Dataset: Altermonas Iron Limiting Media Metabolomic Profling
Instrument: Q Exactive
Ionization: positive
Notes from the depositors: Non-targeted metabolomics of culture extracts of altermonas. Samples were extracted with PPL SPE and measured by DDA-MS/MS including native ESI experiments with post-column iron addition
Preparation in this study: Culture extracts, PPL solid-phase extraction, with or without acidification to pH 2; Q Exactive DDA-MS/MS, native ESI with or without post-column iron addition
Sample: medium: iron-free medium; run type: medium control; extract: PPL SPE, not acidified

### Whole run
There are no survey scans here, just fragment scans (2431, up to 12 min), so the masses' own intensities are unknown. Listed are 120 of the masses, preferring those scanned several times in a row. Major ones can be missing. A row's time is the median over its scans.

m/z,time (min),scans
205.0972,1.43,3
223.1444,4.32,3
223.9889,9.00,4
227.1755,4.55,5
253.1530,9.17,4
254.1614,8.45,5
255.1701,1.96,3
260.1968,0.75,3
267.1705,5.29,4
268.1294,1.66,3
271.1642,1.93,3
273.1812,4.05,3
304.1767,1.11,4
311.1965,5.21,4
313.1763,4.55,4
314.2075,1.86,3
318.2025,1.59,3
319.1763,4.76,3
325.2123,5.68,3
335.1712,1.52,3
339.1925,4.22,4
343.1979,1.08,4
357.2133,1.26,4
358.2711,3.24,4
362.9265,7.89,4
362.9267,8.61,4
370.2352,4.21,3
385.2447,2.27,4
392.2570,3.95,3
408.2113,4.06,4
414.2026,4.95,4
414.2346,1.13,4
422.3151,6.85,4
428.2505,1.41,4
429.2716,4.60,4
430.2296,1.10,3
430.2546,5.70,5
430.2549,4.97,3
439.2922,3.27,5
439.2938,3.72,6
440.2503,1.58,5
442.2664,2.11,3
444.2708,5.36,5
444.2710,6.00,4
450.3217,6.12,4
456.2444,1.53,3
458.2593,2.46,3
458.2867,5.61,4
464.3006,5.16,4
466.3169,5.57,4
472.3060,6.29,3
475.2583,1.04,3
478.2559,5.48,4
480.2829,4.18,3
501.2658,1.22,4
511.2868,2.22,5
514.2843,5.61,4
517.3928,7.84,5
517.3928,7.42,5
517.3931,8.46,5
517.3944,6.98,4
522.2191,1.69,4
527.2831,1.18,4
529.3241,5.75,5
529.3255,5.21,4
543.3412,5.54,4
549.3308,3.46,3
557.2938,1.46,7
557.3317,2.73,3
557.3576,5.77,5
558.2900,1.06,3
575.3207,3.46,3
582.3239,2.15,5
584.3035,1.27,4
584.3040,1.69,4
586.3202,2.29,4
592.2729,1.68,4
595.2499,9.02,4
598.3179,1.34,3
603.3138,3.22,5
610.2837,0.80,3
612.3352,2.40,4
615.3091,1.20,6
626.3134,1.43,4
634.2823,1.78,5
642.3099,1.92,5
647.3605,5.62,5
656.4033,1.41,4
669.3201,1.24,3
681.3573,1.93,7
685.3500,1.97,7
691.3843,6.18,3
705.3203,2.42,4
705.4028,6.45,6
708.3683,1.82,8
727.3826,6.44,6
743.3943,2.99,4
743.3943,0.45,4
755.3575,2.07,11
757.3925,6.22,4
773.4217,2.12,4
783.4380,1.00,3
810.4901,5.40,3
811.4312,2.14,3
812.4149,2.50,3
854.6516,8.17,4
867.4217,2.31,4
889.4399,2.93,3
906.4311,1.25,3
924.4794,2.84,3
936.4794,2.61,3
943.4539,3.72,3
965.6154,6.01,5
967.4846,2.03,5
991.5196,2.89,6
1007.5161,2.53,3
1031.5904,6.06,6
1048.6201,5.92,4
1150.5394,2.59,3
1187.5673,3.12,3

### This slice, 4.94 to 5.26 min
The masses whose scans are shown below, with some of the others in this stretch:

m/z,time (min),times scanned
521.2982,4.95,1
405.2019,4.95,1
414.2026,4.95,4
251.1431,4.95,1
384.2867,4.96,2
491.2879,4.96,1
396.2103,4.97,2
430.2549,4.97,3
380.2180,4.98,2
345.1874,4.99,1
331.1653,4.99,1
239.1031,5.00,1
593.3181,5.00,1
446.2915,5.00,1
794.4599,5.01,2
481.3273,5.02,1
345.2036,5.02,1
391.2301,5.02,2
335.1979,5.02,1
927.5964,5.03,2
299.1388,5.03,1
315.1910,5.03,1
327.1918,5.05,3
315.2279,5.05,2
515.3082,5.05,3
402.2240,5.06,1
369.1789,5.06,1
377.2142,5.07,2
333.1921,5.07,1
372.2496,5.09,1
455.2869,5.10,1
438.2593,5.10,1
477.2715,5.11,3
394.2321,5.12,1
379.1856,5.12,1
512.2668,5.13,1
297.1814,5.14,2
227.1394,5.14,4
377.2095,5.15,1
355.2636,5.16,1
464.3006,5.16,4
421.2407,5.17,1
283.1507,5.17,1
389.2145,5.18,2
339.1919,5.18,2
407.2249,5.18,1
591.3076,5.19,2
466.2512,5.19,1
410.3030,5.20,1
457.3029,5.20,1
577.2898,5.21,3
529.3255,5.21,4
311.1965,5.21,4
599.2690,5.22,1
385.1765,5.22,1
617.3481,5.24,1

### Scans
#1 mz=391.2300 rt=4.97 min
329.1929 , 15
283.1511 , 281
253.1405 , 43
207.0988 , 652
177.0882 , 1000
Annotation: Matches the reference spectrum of Hexa(methoxymethyl)melamine. Formula C15H30N6O6, ion [M+H]+, structure COCN(COC)c1nc(N(COC)COC)nc(N(COC)COC)n1. Belongs to Organic nitrogen compounds > Organonitrogen compounds.
Peak formulas, by exact mass:
- 329.1929 C13H25N6O4+ (C2H6O2 lost)
- 253.1405 C9H21N2O6+
- 207.0988 C8H11N6O+
- 177.0882 C7H9N6+

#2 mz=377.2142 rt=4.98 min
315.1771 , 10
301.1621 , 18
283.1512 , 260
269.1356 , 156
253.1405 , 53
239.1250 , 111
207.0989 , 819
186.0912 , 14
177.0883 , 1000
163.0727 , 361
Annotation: [M+H]+ of C14H28N6O6; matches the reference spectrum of COCN(CO)c1nc(N(COC)COC)nc(N(COC)COC)n1.
Peak formulas, by exact mass:
- 301.1621 C11H21N6O4+ (C3H8O2 lost)
- 283.1512 C11H19N6O3+
- 253.1405 C9H21N2O6+
- 239.1250 C8H19N2O6+
- 207.0989 C8H11N6O+
- 177.0883 C7H9N6+
- 163.0727 C6H7N6+

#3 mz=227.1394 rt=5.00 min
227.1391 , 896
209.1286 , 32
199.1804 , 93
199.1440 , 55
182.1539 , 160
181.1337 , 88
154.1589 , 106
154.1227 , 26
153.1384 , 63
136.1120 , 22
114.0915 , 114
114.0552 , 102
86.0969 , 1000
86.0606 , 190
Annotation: Ion formula C11H19N2O3+; adduct and structure open. Likely class: Carboxylic acids and derivatives.
Peak formulas, by exact mass:
- 227.1391 precursor
- 199.1440 C10H19N2O2+ (CO lost)
- 181.1337 C10H17N2O+ (CH2O2 lost)
- 153.1384 C9H17N2+ (C2H2O3 lost)
- 114.0915 C6H12NO+
- 114.0552 C5H8NO2+
- 86.0969 C5H12N+
- 86.0606 C4H8NO+

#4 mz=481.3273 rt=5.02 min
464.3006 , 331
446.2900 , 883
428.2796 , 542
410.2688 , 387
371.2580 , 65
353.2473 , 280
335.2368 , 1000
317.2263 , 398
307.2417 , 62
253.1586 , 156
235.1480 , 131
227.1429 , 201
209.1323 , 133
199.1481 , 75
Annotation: Tentatively 7-oxo-glycodeoxycholate, CC(CCC(=O)NCC(=O)O)C1CCC2C3C(=O)CC4CC(O)CCC4(C)C3CC(O)C12C (C26H41NO6, [M+NH4]+). Likely class: Steroids and steroid derivatives.
Structure candidates for C26H41NO6 [M+NH4]+, most likely first:
- 7-oxo-glycodeoxycholate, CC(CCC(=O)NCC(=O)O)C1CCC2C3C(=O)CC4CC(O)CCC4(C)C3CC(O)C12C 0.61
- not listed 0.39
Peak formulas, by exact mass:
- 464.3006 C26H42NO6+ (NH3 lost)
- 446.2900 C26H40NO5+ (H2O + NH3 lost)
- 428.2796 C26H38NO4+ (2 H2O + NH3 lost)
- 410.2688 C26H36NO3+
- 371.2580 C24H35O3+
- 353.2473 C24H33O2+
- 335.2368 C24H31O+
- 317.2263 C24H29+
- 307.2417 C23H31+
- 253.1586 C18H21O+
- 235.1480 C18H19+
- 227.1429 C16H19O+
- 209.1323 C16H17+
- 199.1481 C15H19+

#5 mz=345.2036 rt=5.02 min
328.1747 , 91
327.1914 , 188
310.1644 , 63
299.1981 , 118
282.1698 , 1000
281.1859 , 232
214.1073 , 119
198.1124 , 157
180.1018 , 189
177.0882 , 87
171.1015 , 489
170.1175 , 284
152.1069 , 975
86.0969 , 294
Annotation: Ion formula probably C16H29N2O6+. This ion alone may not settle the call.
Peak formulas, by exact mass:
- 328.1747 C16H26NO6+ (NH3 lost)
- 327.1914 C16H27N2O5+ (H2O lost)
- 310.1644 C16H24NO5+ (H2O + NH3 lost)
- 299.1981 C15H27N2O4+ (CH2O2 lost)
- 282.1698 C15H24NO4+ (CH5NO2 lost)
- 281.1859 C15H25N2O3+ (CH2O2 + H2O lost)
- 214.1073 C10H16NO4+
- 198.1124 C10H16NO3+
- 180.1018 C10H14NO2+
- 171.1015 C9H15O3+
- 170.1175 C9H16NO2+
- 152.1069 C9H14NO+
- 86.0969 C5H12N+

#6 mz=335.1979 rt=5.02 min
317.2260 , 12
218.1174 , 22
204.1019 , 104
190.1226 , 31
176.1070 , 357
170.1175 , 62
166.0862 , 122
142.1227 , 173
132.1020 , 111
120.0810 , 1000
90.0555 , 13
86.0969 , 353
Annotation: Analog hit: Phe-C6:0 | CCCCCC(=O)NC(Cc1ccccc1)C(=O)O | [M+H]+ | delta +71.0371 | +C3H5NO. So [M+H]+ of C18H26N2O4. The formula is firmer than the structure.
Peak formulas, by exact mass:
- 204.1019 C12H14NO2+
- 190.1226 C12H16NO+
- 176.1070 C11H14NO+
- 170.1175 C9H16NO2+
- 166.0862 C9H12NO2+
- 142.1227 C8H16NO+
- 132.1020 C6H14NO2+
- 120.0810 C8H10N+
- 86.0969 C5H12N+

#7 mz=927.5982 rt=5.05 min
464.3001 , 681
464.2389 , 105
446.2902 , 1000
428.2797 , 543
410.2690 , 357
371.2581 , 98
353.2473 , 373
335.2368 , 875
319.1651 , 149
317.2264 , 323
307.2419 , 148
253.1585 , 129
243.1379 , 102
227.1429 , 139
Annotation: Appears at about the same time as scan 4, and the two masses fit one molecule, C26H41NO6, as [M+NH4]+ there and [2M+H]+ here. That would make the ion C52H83N2O12+.
Peak formulas, by exact mass:
- 464.3001 C26H42NO6+
- 464.2389 C35H30N+
- 446.2902 C26H40NO5+
- 428.2797 C26H38NO4+
- 410.2690 C26H36NO3+
- 371.2581 C24H35O3+
- 353.2473 C24H33O2+
- 335.2368 C24H31O+
- 319.1651 C17H23N2O4+
- 317.2264 C24H29+
- 307.2419 C23H31+
- 253.1585 C18H21O+
- 243.1379 C16H19O2+
- 227.1429 C16H19O+

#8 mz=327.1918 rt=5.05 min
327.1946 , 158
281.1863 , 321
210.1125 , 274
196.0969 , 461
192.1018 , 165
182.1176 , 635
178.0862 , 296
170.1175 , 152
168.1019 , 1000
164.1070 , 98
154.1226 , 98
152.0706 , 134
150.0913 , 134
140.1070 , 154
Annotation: Ion formula C16H27N2O5+; adduct and structure open.
Peak formulas, by exact mass:
- 327.1946 precursor
- 281.1863 C15H25N2O3+ (CH2O2 lost)
- 210.1125 C11H16NO3+
- 196.0969 C10H14NO3+
- 192.1018 C11H14NO2+
- 182.1176 C10H16NO2+
- 178.0862 C10H12NO2+
- 170.1175 C9H16NO2+
- 168.1019 C9H14NO2+
- 164.1070 C10H14NO+
- 154.1226 C9H16NO+
- 152.0706 C8H10NO2+
- 150.0913 C9H12NO+
- 140.1070 C8H14NO+

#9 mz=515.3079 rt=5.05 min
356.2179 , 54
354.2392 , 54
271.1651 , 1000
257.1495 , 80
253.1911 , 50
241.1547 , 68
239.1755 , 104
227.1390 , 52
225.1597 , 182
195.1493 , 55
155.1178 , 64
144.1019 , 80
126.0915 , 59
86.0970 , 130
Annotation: Small ions: 155.1178 C8H15N2O+, 144.1019 C7H14NO2+, 126.0915 C7H12NO+, 86.0970 C5H12N+. Ranked ion formulas (unconfirmed): C24H43N4O8+, score 0.11.

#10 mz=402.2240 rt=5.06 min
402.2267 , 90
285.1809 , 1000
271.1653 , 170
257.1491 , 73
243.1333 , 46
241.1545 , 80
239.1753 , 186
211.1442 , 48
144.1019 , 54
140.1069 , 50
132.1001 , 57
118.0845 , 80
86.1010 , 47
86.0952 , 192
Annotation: Small ions: 144.1019 C7H14NO2+. Ranked ion formulas (unconfirmed): C18H32N3O7+, score 0.20.

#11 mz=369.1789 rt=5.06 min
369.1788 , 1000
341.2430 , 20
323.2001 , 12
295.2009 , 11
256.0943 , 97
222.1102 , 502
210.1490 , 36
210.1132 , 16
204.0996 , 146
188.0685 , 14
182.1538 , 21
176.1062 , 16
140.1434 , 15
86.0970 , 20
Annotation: Tentatively CCCC(=O)N1CCCCC1C(=O)NC(Cc1ccccc1)C(=O)O or a related isomer (C19H26N2O4, [M+Na]+). Likely class: Carboxylic acids and derivatives.
Peak formulas, by exact mass:
- 369.1788 precursor
- 256.0943 C13H15NNaO3+
- 222.1102 C10H17NNaO3+
- 210.1490 C12H20NO2+
- 204.0996 C10H15NNaO2+
- 182.1538 C11H20NO+
- 86.0970 C5H12N+

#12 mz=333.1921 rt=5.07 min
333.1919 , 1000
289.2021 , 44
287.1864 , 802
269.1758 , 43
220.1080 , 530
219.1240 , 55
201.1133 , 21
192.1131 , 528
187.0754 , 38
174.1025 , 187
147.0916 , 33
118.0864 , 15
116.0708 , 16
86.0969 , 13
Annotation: C17H25N4O3+; most likely C17H24N4O3 as [M+H]+. No structure assigned. Likely class: Carboxylic acids and derivatives.
Peak formulas, by exact mass:
- 333.1919 precursor
- 289.2021 C16H25N4O+ (CO2 lost)
- 287.1864 C16H23N4O+ (CH2O2 lost)
- 269.1758 C16H21N4+ (CH2O2 + H2O lost)
- 220.1080 C11H14N3O2+
- 219.1240 C11H15N4O+
- 192.1131 C10H14N3O+
- 187.0754 C12H11O2+
- 174.1025 C10H12N3+
- 147.0916 C9H11N2+

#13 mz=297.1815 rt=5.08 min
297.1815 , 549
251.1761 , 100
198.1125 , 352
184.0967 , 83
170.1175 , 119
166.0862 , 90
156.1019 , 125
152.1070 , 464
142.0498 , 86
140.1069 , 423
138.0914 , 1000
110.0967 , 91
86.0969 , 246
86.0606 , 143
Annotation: Ion formula C15H25N2O4+; adduct and structure open.
Peak formulas, by exact mass:
- 297.1815 precursor
- 251.1761 C14H23N2O2+ (CH2O2 lost)
- 198.1125 C10H16NO3+ (C5H9NO lost)
- 184.0967 C9H14NO3+
- 170.1175 C9H16NO2+
- 166.0862 C9H12NO2+
- 156.1019 C8H14NO2+
- 152.1070 C9H14NO+
- 142.0498 C6H8NO3+
- 140.1069 C8H14NO+
- 138.0914 C8H12NO+
- 110.0967 C7H12N+
- 86.0969 C5H12N+
- 86.0606 C4H8NO+

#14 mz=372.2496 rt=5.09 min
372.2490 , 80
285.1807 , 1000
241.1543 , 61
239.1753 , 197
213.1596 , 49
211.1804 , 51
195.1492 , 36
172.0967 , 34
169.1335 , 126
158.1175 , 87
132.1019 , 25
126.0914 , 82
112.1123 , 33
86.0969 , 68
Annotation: Ion formula probably C18H34N3O5+. A better scan would help confirm this.
Peak formulas, by exact mass:
- 372.2490 precursor
- 285.1807 C14H25N2O4+ (C4H9NO lost)
- 241.1543 C12H21N2O3+
- 239.1753 C13H23N2O2+
- 213.1596 C11H21N2O2+
- 211.1804 C12H23N2O+
- 169.1335 C9H17N2O+
- 158.1175 C8H16NO2+
- 126.0914 C7H12NO+
- 86.0969 C5H12N+

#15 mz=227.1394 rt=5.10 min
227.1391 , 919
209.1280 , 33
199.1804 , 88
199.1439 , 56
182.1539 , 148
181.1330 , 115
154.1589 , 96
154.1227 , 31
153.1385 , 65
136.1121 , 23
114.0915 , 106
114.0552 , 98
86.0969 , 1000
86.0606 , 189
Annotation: Ion formula C11H19N2O3+; adduct and structure open.
Peak formulas, by exact mass:
- 227.1391 precursor
- 199.1439 C10H19N2O2+ (CO lost)
- 181.1330 C10H17N2O+ (CH2O2 lost)
- 153.1385 C9H17N2+ (C2H2O3 lost)
- 114.0915 C6H12NO+
- 114.0552 C5H8NO2+
- 86.0969 C5H12N+
- 86.0606 C4H8NO+

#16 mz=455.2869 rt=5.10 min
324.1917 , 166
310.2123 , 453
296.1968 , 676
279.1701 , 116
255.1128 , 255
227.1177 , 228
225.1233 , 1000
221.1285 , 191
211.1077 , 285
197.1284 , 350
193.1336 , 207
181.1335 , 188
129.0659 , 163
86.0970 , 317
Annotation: Ion formula C22H39N4O6+; adduct and structure open.
Peak formulas, by exact mass:
- 324.1917 C16H26N3O4+
- 310.2123 C16H28N3O3+
- 296.1968 C15H26N3O3+
- 279.1701 C15H23N2O3+
- 227.1177 C14H15N2O+
- 225.1233 C11H17N2O3+
- 221.1285 C12H17N2O2+
- 211.1077 C10H15N2O3+
- 197.1284 C10H17N2O2+
- 193.1336 C11H17N2O+
- 181.1335 C10H17N2O+
- 129.0659 C5H9N2O2+
- 86.0970 C5H12N+

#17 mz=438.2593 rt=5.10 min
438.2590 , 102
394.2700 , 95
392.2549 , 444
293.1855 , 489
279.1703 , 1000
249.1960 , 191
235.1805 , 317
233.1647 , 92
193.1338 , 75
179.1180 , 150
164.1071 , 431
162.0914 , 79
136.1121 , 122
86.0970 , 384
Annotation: C22H36N3O6+; most likely C22H35N3O6 as [M+H]+. No structure assigned.
Peak formulas, by exact mass:
- 438.2590 precursor
- 394.2700 C21H36N3O4+ (CO2 lost)
- 392.2549 C21H34N3O4+ (CH2O2 lost)
- 293.1855 C16H25N2O3+
- 279.1703 C15H23N2O3+
- 249.1960 C15H25N2O+
- 235.1805 C14H23N2O+
- 233.1647 C14H21N2O+
- 193.1338 C11H17N2O+
- 179.1180 C10H15N2O+
- 164.1071 C10H14NO+
- 162.0914 C10H12NO+
- 136.1121 C9H14N+
- 86.0970 C5H12N+

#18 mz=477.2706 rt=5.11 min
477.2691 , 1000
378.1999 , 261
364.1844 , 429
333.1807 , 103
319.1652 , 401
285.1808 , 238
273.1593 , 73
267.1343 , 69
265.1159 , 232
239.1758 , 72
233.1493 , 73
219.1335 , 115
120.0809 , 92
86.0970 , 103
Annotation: Ion formula probably C22H38N4NaO6+. This ion alone may not settle the call.
Peak formulas, by exact mass:
- 477.2691 precursor
- 378.1999 C17H29N3NaO5+ (C5H9NO lost)
- 364.1844 C16H27N3NaO5+
- 333.1807 C18H25N2O4+
- 319.1652 C17H23N2O4+
- 285.1808 C14H25N2O4+
- 273.1593 C16H21N2O2+
- 267.1343 C13H19N2O4+
- 265.1159 C11H18N2NaO4+
- 239.1758 C13H23N2O2+
- 233.1493 C10H21N2O4+
- 219.1335 C9H19N2O4+
- 120.0809 C8H10N+
- 86.0970 C5H12N+

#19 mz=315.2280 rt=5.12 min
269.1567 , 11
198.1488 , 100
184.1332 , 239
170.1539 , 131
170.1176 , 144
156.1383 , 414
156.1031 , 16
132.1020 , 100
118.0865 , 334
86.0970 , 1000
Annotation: C16H31N2O4+; most likely C16H30N2O4 as [M+H]+. No structure assigned.
Peak formulas, by exact mass:
- 198.1488 C11H20NO2+
- 184.1332 C10H18NO2+
- 170.1539 C10H20NO+
- 170.1176 C9H16NO2+
- 156.1383 C9H18NO+
- 132.1020 C6H14NO2+
- 118.0865 C5H12NO2+
- 86.0970 C5H12N+

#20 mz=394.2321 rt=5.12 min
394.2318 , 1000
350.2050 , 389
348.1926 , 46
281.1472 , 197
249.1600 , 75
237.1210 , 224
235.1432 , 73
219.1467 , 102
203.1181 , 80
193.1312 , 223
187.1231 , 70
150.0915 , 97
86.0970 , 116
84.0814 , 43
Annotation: Ion formula probably C18H33N3NaO5+.
Peak formulas, by exact mass:
- 394.2318 precursor
- 350.2050 C16H29N3NaO4+ (C2H4O lost)
- 281.1472 C12H22N2NaO4+
- 249.1600 C14H21N2O2+
- 237.1210 C10H18N2NaO3+
- 235.1432 C13H19N2O2+
- 219.1467 C11H20N2NaO+
- 203.1181 C12H15N2O+
- 193.1312 C9H18N2NaO+
- 187.1231 C12H15N2+
- 150.0915 C9H12NO+
- 86.0970 C5H12N+
- 84.0814 C5H10N+

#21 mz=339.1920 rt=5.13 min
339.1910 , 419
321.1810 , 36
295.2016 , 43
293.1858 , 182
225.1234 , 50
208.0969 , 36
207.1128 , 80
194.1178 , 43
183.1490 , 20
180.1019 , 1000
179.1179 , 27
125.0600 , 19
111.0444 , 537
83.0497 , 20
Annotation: C17H27N2O5+; most likely C17H26N2O5 as [M+H]+. No structure assigned. Likely class: Carboxylic acids and derivatives.
Peak formulas, by exact mass:
- 339.1910 precursor
- 295.2016 C16H27N2O3+ (CO2 lost)
- 293.1858 C16H25N2O3+ (CH2O2 lost)
- 225.1234 C11H17N2O3+
- 207.1128 C11H15N2O2+
- 194.1178 C11H16NO2+
- 180.1019 C10H14NO2+
- 111.0444 C6H7O2+

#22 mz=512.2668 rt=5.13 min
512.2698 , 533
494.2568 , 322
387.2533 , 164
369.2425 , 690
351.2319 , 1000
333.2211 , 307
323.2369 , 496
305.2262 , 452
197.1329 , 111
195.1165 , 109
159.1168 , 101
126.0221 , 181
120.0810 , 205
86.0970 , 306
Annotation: Ion formula C26H42NO7S+; adduct and structure open. Likely class: Steroids and steroid derivatives.
Peak formulas, by exact mass:
- 512.2698 precursor
- 494.2568 C26H40NO6S+ (H2O lost)
- 387.2533 C24H35O4+
- 369.2425 C24H33O3+
- 351.2319 C24H31O2+
- 333.2211 C24H29O+
- 323.2369 C23H31O+
- 305.2262 C23H29+
- 197.1329 C15H17+
- 195.1165 C15H15+
- 159.1168 C12H15+
- 126.0221 C2H8NO3S+
- 120.0810 C8H10N+
- 86.0970 C5H12N+

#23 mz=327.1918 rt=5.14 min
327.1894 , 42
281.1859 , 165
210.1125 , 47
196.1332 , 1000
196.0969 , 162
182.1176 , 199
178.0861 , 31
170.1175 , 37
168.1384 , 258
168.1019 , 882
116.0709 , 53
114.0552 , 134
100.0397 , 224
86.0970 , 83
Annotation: C16H27N2O5+; most likely C16H26N2O5 as [M+H]+. No structure assigned.
Peak formulas, by exact mass:
- 327.1894 precursor
- 281.1859 C15H25N2O3+ (CH2O2 lost)
- 210.1125 C11H16NO3+
- 196.1332 C11H18NO2+
- 196.0969 C10H14NO3+
- 182.1176 C10H16NO2+
- 168.1384 C10H18NO+
- 168.1019 C9H14NO2+
- 116.0709 C5H10NO2+
- 114.0552 C5H8NO2+
- 100.0397 C4H6NO2+
- 86.0970 C5H12N+

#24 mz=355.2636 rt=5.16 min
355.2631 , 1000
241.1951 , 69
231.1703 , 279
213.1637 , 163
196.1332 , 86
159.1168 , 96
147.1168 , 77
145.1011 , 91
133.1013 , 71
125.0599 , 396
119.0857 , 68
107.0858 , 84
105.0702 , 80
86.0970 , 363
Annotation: Small ions: 159.1168 C12H15+, 147.1168 C11H15+, 145.1011 C11H13+, 133.1013 C10H13+, 125.0599 C7H9O2+, 119.0857 C9H11+, 107.0858 C8H11+, 105.0702 C8H9+, 86.0970 C5H12N+. Often a marker: 86.0970 (leucine or isoleucine immonium); isomers are possible.

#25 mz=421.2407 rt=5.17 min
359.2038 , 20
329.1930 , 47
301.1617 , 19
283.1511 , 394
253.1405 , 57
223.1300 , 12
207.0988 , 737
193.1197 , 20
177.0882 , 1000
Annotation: [M+H]+ of C16H32N6O7, probably COCOCN(COC)c1nc(N(COC)COC)nc(N(COC)COC)n1. Likely class: Organonitrogen compounds.
Structure candidates for C16H32N6O7 [M+H]+, most likely first:
- COCOCN(COC)c1nc(N(COC)COC)nc(N(COC)COC)n1 0.76
- not listed 0.24
Peak formulas, by exact mass:
- 329.1930 C13H25N6O4+ (C3H8O3 lost)
- 283.1511 C10H23N2O7+
- 253.1405 C9H21N2O6+
- 207.0988 C8H11N6O+
- 177.0882 C7H9N6+

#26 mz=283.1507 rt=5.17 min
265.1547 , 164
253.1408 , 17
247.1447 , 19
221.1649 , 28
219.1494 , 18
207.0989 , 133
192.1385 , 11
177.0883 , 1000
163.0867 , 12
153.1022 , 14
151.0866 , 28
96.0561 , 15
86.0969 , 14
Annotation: Unassigned.

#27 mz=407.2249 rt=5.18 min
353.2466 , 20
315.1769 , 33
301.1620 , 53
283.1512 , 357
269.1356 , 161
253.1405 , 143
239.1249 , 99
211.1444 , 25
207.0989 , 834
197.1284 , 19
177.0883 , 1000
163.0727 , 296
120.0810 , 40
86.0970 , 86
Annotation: C15H31N6O7+; most likely C15H30N6O7 as [M+H]+. No structure assigned.
Structure candidates for C15H30N6O7 [M+H]+, most likely first:
- COCOCN(COC)c1nc(N(CO)COC)nc(N(COC)COC)n1 0.49
- not listed 0.51
Peak formulas, by exact mass:
- 301.1620 C11H21N6O4+
- 283.1512 C10H23N2O7+
- 269.1356 C9H21N2O7+
- 253.1405 C9H21N2O6+
- 239.1249 C8H19N2O6+
- 207.0989 C8H11N6O+
- 177.0883 C7H9N6+
- 163.0727 C6H7N6+
- 86.0970 C5H12N+

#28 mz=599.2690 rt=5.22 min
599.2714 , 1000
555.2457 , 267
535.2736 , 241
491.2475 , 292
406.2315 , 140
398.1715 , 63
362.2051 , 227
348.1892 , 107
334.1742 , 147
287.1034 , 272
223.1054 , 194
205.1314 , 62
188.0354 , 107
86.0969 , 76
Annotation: Small ions: 86.0969 C5H12N+. Often a marker: 86.0969 (leucine or isoleucine immonium); isomers are possible.

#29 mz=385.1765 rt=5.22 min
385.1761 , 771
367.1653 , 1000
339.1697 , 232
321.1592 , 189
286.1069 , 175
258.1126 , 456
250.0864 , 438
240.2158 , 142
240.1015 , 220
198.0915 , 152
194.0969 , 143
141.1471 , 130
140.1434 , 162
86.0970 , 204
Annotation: Ion formula C21H25N2O5+; adduct and structure open.
Peak formulas, by exact mass:
- 385.1761 precursor
- 367.1653 C21H23N2O4+ (H2O lost)
- 339.1697 C20H23N2O3+ (CH2O2 lost)
- 321.1592 C20H21N2O2+ (CH2O2 + H2O lost)
- 286.1069 C16H16NO4+ (C5H9NO lost)
- 258.1126 C15H16NO3+
- 250.0864 C16H12NO2+
- 240.1015 C15H14NO2+
- 198.0915 C13H12NO+
- 194.0969 C14H12N+
- 140.1434 C9H18N+
- 86.0970 C5H12N+

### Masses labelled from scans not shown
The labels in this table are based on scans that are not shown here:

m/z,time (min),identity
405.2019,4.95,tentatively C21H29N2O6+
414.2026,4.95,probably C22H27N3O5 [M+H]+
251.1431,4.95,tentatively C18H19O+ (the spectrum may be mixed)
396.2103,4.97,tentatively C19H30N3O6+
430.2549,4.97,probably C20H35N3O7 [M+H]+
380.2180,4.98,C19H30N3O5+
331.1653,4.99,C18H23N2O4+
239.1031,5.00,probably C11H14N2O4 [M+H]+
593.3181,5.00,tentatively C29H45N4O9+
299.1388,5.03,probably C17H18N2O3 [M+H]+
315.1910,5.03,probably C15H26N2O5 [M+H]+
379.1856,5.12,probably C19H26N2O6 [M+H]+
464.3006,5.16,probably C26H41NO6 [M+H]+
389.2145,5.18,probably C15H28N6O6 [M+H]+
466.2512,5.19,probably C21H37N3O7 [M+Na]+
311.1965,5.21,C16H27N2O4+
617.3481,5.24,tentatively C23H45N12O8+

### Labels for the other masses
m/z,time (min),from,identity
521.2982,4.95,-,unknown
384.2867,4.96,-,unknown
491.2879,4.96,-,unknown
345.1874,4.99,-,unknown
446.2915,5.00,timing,probably [M+H-H2O]+ of the molecule that gives 481.3273 (tentatively 7-oxo-glycodeoxycholate)
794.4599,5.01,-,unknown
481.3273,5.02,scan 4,"tentatively 7-oxo-glycodeoxycholate, C26H41NO6 [M+NH4]+"
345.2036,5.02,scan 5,tentatively C16H29N2O6+
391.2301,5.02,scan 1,"putatively Hexa(methoxymethyl)melamine, C15H30N6O6 [M+H]+, usually a lab contaminant"
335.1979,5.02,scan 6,probably C18H26N2O4 [M+H]+
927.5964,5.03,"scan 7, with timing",probably [2M+H]+ of the molecule that gives 481.3273 (tentatively 7-oxo-glycodeoxycholate)
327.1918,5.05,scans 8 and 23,probably C16H26N2O5 [M+H]+
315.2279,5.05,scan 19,probably C16H30N2O4 [M+H]+
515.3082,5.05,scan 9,unknown
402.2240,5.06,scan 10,unknown
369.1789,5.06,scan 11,"tentatively CCCC(=O)N1CCCCC1C(=O)NC(Cc1ccccc1)C(=O)O or an isomer, C19H26N2O4 [M+Na]+"
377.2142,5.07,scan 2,"putatively COCN(CO)c1nc(N(COC)COC)nc(N(COC)COC)n1, C14H28N6O6 [M+H]+, usually a lab contaminant"
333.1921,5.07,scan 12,probably C17H24N4O3 [M+H]+
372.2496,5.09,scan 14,tentatively C18H34N3O5+
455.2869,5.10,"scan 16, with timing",probably [M+NH4]+ of the molecule that gives 438.2593 (C22H35N3O6)
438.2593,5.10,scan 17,probably C22H35N3O6 [M+H]+
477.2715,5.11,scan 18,tentatively C22H38N4NaO6+
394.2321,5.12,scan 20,tentatively C18H33N3NaO5+
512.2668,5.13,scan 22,C26H42NO7S+
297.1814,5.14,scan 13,C15H25N2O4+
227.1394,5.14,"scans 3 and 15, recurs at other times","C11H19N2O3+ (perhaps background, or a peak's tail)"
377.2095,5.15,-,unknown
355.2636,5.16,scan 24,unknown
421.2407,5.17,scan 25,"likely COCOCN(COC)c1nc(N(COC)COC)nc(N(COC)COC)n1, C16H32N6O7 [M+H]+, usually a lab contaminant"
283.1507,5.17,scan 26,unknown
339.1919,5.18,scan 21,probably C17H26N2O5 [M+H]+
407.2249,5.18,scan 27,probably C15H30N6O7 [M+H]+
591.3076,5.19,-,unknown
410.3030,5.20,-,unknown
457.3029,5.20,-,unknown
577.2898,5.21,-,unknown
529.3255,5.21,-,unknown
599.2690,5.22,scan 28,unknown
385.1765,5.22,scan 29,C21H25N2O5+

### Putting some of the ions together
- At 5.02 min, 3 masses probably come from one molecule, tentatively 7-oxo-glycodeoxycholate (C26H41NO6): 481.3273 [M+NH4]+, 446.2915 [M+H-H2O]+ and 927.5964 [2M+H]+.
- At 5.10 min, 2 masses probably come from one molecule, C22H35N3O6: 438.2593 [M+H]+ and 455.2869 [M+NH4]+.